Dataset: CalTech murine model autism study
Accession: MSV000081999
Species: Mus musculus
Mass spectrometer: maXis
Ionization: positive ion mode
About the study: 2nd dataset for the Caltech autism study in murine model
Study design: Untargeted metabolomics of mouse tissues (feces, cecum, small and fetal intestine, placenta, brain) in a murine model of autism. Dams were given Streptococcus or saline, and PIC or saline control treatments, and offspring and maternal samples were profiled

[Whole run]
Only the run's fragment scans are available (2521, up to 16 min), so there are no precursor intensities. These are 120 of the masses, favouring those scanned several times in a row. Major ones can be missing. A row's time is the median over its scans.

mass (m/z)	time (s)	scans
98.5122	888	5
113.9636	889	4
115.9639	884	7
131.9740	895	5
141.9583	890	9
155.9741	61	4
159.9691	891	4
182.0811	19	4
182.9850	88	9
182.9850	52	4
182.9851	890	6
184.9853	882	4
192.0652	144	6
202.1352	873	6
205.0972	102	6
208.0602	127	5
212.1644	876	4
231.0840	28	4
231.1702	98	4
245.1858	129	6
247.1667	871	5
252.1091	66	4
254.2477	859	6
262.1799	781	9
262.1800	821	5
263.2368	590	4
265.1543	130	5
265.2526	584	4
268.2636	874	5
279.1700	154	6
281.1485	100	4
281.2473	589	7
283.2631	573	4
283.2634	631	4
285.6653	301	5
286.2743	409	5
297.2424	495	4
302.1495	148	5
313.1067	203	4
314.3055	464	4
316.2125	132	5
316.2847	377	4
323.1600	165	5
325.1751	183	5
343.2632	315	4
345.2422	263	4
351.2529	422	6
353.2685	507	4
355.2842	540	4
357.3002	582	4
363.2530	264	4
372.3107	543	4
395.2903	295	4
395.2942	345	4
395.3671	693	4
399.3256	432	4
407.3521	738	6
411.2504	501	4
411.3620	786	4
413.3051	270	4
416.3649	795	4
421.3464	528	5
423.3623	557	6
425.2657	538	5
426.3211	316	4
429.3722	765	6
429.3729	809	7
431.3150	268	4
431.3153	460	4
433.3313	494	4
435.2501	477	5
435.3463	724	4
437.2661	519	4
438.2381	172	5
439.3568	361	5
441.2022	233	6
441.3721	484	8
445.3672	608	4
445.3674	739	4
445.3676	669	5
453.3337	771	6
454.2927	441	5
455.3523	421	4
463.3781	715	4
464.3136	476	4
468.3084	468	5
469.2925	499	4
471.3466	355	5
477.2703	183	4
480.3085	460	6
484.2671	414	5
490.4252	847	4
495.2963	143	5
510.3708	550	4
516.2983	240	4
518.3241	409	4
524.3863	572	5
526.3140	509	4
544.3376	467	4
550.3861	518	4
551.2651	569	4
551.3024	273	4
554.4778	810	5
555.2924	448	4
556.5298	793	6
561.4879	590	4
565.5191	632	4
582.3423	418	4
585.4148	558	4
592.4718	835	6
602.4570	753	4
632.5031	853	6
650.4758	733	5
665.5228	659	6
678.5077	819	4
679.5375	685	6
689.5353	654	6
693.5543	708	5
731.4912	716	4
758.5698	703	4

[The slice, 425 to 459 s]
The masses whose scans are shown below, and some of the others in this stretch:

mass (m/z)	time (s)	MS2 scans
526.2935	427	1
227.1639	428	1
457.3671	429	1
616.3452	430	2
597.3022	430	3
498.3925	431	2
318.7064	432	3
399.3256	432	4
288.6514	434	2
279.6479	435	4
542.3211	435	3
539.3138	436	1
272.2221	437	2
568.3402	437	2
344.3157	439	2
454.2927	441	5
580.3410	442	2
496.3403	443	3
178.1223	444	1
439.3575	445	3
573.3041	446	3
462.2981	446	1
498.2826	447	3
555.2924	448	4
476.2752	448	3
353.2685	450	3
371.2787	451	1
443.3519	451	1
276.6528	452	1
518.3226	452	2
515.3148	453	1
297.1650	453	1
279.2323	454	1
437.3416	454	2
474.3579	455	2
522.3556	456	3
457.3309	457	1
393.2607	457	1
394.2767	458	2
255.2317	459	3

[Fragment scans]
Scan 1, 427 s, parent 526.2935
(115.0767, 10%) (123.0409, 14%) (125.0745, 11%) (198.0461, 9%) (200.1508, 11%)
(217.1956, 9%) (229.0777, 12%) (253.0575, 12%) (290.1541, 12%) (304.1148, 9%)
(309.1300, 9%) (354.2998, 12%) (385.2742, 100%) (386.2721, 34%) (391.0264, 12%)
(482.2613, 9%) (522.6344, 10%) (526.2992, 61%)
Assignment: Precursor ion composition C27H45NO7P+; no structure assigned.
Fragment ions:
- 385.2742 C25H37O3+ (loss of C2H8NO4P)
- 354.2998 C21H40NO3+ (loss of C6H5O4P)
- 217.1956 C16H25+

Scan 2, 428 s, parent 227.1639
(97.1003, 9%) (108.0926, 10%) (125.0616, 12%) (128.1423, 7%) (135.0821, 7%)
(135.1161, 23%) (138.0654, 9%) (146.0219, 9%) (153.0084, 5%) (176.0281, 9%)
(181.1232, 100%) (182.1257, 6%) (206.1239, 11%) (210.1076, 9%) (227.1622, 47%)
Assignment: Best ion formula, uncertain: C13H23O3+. This scan alone may not settle the call.

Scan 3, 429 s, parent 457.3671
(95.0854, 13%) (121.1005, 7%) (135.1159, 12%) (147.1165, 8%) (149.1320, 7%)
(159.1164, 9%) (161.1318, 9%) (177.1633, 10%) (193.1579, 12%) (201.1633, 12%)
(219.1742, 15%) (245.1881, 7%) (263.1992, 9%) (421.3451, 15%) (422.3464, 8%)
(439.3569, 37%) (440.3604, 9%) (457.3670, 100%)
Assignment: Ion formula C30H49O3+; adduct and structure open. (p = 1.00).
Fragment ions:
- 457.3670 C30H49O3+ precursor
- 439.3569 C30H47O2+ (loss of H2O)
- 421.3451 C30H45O+ (loss of 2 H2O)
- 263.1992 C17H27O2+ (loss of C13H22O)
- 219.1742 C15H23O+
- 201.1633 C15H21+
- 193.1579 C13H21O+
- 177.1633 C13H21+
- 161.1318 C12H17+
- 159.1164 C12H15+
- 149.1320 C11H17+
- 147.1165 C11H15+
- 135.1159 C10H15+
- 121.1005 C9H13+
- 95.0854 C7H11+

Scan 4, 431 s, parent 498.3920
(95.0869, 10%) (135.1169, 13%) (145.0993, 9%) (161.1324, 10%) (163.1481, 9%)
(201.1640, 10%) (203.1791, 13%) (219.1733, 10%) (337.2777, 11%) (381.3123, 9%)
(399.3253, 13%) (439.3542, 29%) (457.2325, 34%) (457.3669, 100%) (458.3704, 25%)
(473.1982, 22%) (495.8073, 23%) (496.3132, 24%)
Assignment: By mass alone: 163.1481 C12H19+, 161.1324 C12H17+, 135.1169 C10H15+. No confident formula. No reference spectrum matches.

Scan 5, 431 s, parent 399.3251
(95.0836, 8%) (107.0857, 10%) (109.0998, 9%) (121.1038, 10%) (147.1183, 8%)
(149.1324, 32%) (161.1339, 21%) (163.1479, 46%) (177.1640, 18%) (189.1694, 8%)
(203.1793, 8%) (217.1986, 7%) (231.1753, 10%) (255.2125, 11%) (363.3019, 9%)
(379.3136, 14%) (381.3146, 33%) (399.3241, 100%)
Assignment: Ion formula C27H43O2+; adduct and structure open.

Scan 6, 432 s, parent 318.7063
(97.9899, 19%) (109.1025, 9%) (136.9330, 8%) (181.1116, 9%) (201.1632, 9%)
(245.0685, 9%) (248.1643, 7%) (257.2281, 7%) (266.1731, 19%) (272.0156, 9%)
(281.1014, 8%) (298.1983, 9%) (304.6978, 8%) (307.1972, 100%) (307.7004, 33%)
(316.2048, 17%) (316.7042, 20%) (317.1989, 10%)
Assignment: No confident formula. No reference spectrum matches.

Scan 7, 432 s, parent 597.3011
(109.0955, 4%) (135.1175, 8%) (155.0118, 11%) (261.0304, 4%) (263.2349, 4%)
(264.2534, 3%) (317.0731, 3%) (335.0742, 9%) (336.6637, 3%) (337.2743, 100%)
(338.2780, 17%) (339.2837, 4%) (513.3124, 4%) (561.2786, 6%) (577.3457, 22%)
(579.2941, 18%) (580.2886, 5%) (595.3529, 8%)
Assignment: A weak lead: LPI 18:2, C27H49O12P, [M+H]+. This scan alone may not settle the call. (p = 0.60).
Fragment ions:
- 579.2941 C27H48O11P+ (loss of H2O)
- 337.2743 C21H37O3+
- 335.0742 C9H20O11P+
- 261.0304 C13H10O4P+
- 135.1175 C10H15+

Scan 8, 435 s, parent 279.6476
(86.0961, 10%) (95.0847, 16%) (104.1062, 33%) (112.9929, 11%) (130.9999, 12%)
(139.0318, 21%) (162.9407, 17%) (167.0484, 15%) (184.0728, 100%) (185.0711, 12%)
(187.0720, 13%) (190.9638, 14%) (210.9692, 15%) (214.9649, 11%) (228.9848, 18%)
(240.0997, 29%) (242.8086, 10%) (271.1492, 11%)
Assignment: No confident formula. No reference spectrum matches.

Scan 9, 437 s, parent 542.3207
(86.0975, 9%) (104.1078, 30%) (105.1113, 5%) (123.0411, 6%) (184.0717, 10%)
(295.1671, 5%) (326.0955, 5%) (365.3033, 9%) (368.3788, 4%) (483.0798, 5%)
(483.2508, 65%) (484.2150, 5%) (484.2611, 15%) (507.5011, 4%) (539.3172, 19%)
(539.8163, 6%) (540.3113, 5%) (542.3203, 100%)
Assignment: Best ion formula, uncertain: C26H50NNaO7P+.

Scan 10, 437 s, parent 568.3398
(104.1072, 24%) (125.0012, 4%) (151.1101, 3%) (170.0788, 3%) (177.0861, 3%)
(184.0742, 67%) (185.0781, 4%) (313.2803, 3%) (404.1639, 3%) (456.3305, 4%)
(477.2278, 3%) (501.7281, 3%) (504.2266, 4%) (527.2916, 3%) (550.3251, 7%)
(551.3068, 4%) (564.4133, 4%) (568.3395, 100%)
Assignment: Fragments are those of a lysophosphatidylcholine. Mass fits LPC 22:6, C30H50NO7P, as [M+H]+.
Fragment ions:
- 568.3395 C30H51NO7P+ precursor
- 104.1072 C5H14NO+

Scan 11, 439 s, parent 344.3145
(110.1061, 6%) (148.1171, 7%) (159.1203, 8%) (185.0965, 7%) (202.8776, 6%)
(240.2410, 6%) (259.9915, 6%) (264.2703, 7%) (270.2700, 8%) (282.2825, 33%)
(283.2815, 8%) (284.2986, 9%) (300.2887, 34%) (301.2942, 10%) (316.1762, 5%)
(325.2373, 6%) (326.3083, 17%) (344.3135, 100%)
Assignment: Ion formula C20H42NO3+; adduct and structure open. This scan alone may not settle the call.

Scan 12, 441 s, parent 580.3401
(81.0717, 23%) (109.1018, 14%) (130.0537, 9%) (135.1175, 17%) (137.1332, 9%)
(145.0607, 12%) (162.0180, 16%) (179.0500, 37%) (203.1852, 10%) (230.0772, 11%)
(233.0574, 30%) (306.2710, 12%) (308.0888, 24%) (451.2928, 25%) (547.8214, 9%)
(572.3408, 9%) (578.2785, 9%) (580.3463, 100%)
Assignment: By mass alone: 145.0607 C5H9N2O3+. No confident formula. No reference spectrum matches.

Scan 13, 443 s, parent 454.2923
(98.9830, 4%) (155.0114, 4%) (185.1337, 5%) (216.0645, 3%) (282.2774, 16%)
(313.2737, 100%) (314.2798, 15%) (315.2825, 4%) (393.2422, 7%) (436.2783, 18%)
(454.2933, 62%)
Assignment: lysophosphatidylethanolamine; LPE 16:0; C21H44NO7P; [M+H]+.
Fragment ions:
- 454.2933 C21H45NO7P+ precursor
- 313.2737 C19H37O3+ (loss of C2H8NO4P)
- 98.9830 H4O4P+

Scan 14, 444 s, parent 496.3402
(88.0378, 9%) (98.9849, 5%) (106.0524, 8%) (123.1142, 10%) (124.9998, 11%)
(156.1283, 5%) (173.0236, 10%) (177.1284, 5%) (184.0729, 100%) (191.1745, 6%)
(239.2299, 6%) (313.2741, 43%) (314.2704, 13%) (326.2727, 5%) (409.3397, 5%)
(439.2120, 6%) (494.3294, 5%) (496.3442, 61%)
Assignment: Lipid: LPC 16:0 (C24H50NO7P, [M+H]+).
Fragment ions:
- 496.3442 C24H51NO7P+ precursor
- 313.2741 C19H37O3+ (loss of C5H14NO4P)
- 184.0729 C5H15NO4P+
- 124.9998 C2H6O4P+
- 98.9849 H4O4P+

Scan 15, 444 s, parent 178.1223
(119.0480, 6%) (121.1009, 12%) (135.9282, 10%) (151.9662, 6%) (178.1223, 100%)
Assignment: Ion formula C11H16NO+; adduct and structure open. (p = 0.93).
Fragment ions:
- 178.1223 C11H16NO+ precursor
- 121.1009 C9H13+ (loss of C2H3NO)
- 119.0480 C8H7O+ (loss of C3H9N)

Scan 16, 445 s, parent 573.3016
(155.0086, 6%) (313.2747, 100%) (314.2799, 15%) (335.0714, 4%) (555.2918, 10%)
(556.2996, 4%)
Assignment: Ion formula C25H50O12P+; adduct and structure open.

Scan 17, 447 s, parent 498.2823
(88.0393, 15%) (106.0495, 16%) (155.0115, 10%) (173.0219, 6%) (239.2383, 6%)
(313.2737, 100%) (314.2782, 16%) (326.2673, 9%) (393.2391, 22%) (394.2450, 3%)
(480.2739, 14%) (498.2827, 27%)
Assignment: Probably LPS 16:0, C22H44NO9P, as [M+H]+. (p = 0.74).
Fragment ions:
- 498.2827 C22H45NO9P+ precursor
- 393.2391 C19H38O6P+ (loss of C3H7NO3)
- 326.2673 C19H36NO3+ (loss of C3H9O6P)
- 313.2737 C19H37O3+ (loss of C3H8NO6P)
- 106.0495 C3H8NO3+
- 88.0393 C3H6NO2+

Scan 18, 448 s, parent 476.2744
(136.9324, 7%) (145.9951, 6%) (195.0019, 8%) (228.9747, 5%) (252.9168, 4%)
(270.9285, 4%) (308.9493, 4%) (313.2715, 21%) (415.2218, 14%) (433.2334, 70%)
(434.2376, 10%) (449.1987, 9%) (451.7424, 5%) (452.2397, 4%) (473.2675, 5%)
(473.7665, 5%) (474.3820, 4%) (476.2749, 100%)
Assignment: A weak lead: LPE 16:0, C21H44NO7P, [M+Na]+. (p = 0.52).
Fragment ions:
- 476.2749 C21H44NNaO7P+ precursor
- 433.2334 C19H39NaO7P+ (loss of C2H5N)
- 415.2218 C19H37NaO6P+ (loss of C2H7NO)
- 195.0019 C3H9NaO6P+

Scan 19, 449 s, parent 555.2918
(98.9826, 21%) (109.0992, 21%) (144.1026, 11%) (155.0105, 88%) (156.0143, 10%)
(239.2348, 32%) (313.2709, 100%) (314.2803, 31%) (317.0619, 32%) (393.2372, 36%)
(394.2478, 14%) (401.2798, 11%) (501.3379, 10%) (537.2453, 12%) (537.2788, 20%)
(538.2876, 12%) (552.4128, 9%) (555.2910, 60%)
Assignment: Best ion formula, uncertain: C30H44NaO8+.

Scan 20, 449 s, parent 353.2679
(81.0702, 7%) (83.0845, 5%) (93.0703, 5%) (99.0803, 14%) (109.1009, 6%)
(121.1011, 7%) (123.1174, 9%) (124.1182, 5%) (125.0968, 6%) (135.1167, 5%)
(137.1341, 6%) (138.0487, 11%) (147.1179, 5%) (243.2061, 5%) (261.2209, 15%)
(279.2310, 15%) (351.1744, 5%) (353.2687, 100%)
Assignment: Ion formula C21H37O4+; adduct and structure open. (p = 0.99).
Fragment ions:
- 353.2687 C21H37O4+ precursor
- 279.2310 C18H31O2+ (loss of C3H6O2)
- 261.2209 C18H29O+ (loss of C3H8O3)
- 135.1167 C10H15+
- 125.0968 C8H13O+
- 123.1174 C9H15+
- 121.1011 C9H13+
- 109.1009 C8H13+
- 99.0803 C6H11O+
- 93.0703 C7H9+
- 83.0845 C6H11+
- 81.0702 C6H9+

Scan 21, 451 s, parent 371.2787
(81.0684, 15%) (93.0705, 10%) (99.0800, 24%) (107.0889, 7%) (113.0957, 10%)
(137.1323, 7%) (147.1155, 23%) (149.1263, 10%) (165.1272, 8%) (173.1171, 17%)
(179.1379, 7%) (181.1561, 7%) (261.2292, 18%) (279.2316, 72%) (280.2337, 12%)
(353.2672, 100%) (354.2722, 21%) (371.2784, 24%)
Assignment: Ion formula C21H39O5+; adduct and structure open. (p = 0.93).
Fragment ions:
- 371.2784 C21H39O5+ precursor
- 353.2672 C21H37O4+ (loss of H2O)
- 279.2316 C18H31O2+ (loss of C3H8O3)
- 173.1171 C9H17O3+ (loss of C12H22O2)
- 165.1272 C11H17O+
- 137.1323 C10H17+
- 113.0957 C7H13O+
- 99.0800 C6H11O+
- 93.0705 C7H9+

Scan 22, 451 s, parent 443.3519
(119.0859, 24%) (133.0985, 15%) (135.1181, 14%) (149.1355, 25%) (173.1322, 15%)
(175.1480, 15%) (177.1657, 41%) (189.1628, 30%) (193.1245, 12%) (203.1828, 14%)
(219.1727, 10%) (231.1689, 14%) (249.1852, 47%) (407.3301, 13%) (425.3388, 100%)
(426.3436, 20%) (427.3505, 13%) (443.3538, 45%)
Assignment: Ion formula C29H47O3+; adduct and structure open.

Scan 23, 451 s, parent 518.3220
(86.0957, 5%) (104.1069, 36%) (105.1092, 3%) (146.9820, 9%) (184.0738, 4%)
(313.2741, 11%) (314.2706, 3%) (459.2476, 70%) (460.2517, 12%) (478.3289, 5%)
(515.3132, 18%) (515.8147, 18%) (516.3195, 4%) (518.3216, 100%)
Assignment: Probably LPC 16:0, C24H50NO7P, as [M+Na]+. (p = 0.89).
Fragment ions:
- 518.3216 C24H50NNaO7P+ precursor
- 478.3289 C24H49NO6P+ (loss of HNaO)
- 459.2476 C21H41NaO7P+ (loss of C3H9N)
- 313.2741 C19H37O3+
- 146.9820 C2H5NaO4P+
- 104.1069 C5H14NO+
- 86.0957 C5H12N+

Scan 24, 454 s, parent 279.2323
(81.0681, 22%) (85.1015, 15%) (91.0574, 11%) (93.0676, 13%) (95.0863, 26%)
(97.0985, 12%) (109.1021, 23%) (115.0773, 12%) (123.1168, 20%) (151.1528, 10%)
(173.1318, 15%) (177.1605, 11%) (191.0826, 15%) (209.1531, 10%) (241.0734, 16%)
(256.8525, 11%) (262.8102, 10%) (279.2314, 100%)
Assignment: Ion formula C18H31O2+; adduct and structure open.

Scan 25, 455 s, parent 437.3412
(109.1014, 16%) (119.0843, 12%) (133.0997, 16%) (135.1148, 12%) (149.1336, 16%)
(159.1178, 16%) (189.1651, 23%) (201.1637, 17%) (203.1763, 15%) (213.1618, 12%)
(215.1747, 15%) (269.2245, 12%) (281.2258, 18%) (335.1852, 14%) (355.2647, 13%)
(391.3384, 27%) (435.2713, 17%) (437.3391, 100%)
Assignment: Best ion formula, uncertain: C30H45O2+.

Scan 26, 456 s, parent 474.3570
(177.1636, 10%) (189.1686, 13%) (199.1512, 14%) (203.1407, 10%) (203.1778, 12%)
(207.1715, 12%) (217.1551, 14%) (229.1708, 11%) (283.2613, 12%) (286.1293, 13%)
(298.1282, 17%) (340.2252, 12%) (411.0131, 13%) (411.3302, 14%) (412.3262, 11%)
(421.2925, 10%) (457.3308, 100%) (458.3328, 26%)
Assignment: Ion formula C29H48NO4+; adduct and structure open. Some main peaks are unassigned, so the spectrum may be mixed.

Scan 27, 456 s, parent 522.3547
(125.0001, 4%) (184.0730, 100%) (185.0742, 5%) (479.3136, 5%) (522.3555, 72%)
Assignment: Ion formula C26H53NO7P+; adduct and structure open. (p = 1.00). Likely class: Glycerophospholipids.
Fragment ions:
- 522.3555 C26H53NO7P+ precursor
- 479.3136 C24H48O7P+ (loss of C2H5N)
- 184.0730 C5H15NO4P+

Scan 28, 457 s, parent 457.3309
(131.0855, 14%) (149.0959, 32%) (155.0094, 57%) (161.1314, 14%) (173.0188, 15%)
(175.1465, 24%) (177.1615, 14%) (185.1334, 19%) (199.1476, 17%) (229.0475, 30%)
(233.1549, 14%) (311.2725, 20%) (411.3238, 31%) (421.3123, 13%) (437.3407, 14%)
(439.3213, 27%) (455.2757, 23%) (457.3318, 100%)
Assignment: Ion formula C29H45O4+; adduct and structure open.

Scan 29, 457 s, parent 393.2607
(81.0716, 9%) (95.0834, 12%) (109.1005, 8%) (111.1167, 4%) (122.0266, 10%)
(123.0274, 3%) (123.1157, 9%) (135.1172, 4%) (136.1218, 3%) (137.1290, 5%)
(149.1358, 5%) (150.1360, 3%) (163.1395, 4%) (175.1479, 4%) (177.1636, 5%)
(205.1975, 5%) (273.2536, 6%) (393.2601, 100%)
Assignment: Best ion formula, uncertain: C21H38NaO5+. Another ion of the same compound would help confirm this.

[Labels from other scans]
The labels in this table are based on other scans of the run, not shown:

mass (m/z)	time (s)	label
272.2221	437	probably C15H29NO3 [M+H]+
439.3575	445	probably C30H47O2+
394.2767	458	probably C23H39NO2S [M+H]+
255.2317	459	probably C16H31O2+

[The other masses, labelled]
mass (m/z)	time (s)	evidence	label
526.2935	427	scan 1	C27H45NO7P+
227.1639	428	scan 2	tentatively C13H23O3+
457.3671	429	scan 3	C30H49O3+
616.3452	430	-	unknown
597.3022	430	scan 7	tentatively LPI 18:2, C27H49O12P [M+H]+
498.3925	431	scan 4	unknown
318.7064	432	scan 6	unknown
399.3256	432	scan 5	probably C27H43O2+
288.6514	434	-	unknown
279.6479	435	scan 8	unknown
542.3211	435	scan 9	tentatively C26H50NNaO7P+
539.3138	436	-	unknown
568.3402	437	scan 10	LPC 22:6, C30H50NO7P [M+H]+
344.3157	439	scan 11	probably C20H42NO3+
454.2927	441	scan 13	LPE 16:0, C21H44NO7P [M+H]+
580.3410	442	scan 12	unknown
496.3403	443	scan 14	LPC 16:0, C24H50NO7P [M+H]+
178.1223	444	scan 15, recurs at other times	C11H16NO+ (perhaps background, or a peak's tail)
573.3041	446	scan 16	probably C25H50O12P+
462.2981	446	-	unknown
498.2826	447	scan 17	likely LPS 16:0, C22H44NO9P [M+H]+
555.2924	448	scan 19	tentatively C30H44NaO8+
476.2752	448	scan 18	tentatively LPE 16:0, C21H44NO7P [M+Na]+
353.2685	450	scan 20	C21H37O4+
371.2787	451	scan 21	C21H39O5+
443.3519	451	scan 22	probably C29H47O3+
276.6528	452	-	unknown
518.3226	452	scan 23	likely LPC 16:0, C24H50NO7P [M+Na]+
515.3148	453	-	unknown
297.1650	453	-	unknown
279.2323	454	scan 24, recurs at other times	probably C18H31O2+ (perhaps background, or a peak's tail)
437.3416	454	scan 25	tentatively C30H45O2+
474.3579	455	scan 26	probably C29H48NO4+ (the spectrum may be mixed)
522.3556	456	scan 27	C26H53NO7P+
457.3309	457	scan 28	probably C29H45O4+
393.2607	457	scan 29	tentatively C21H38NaO5+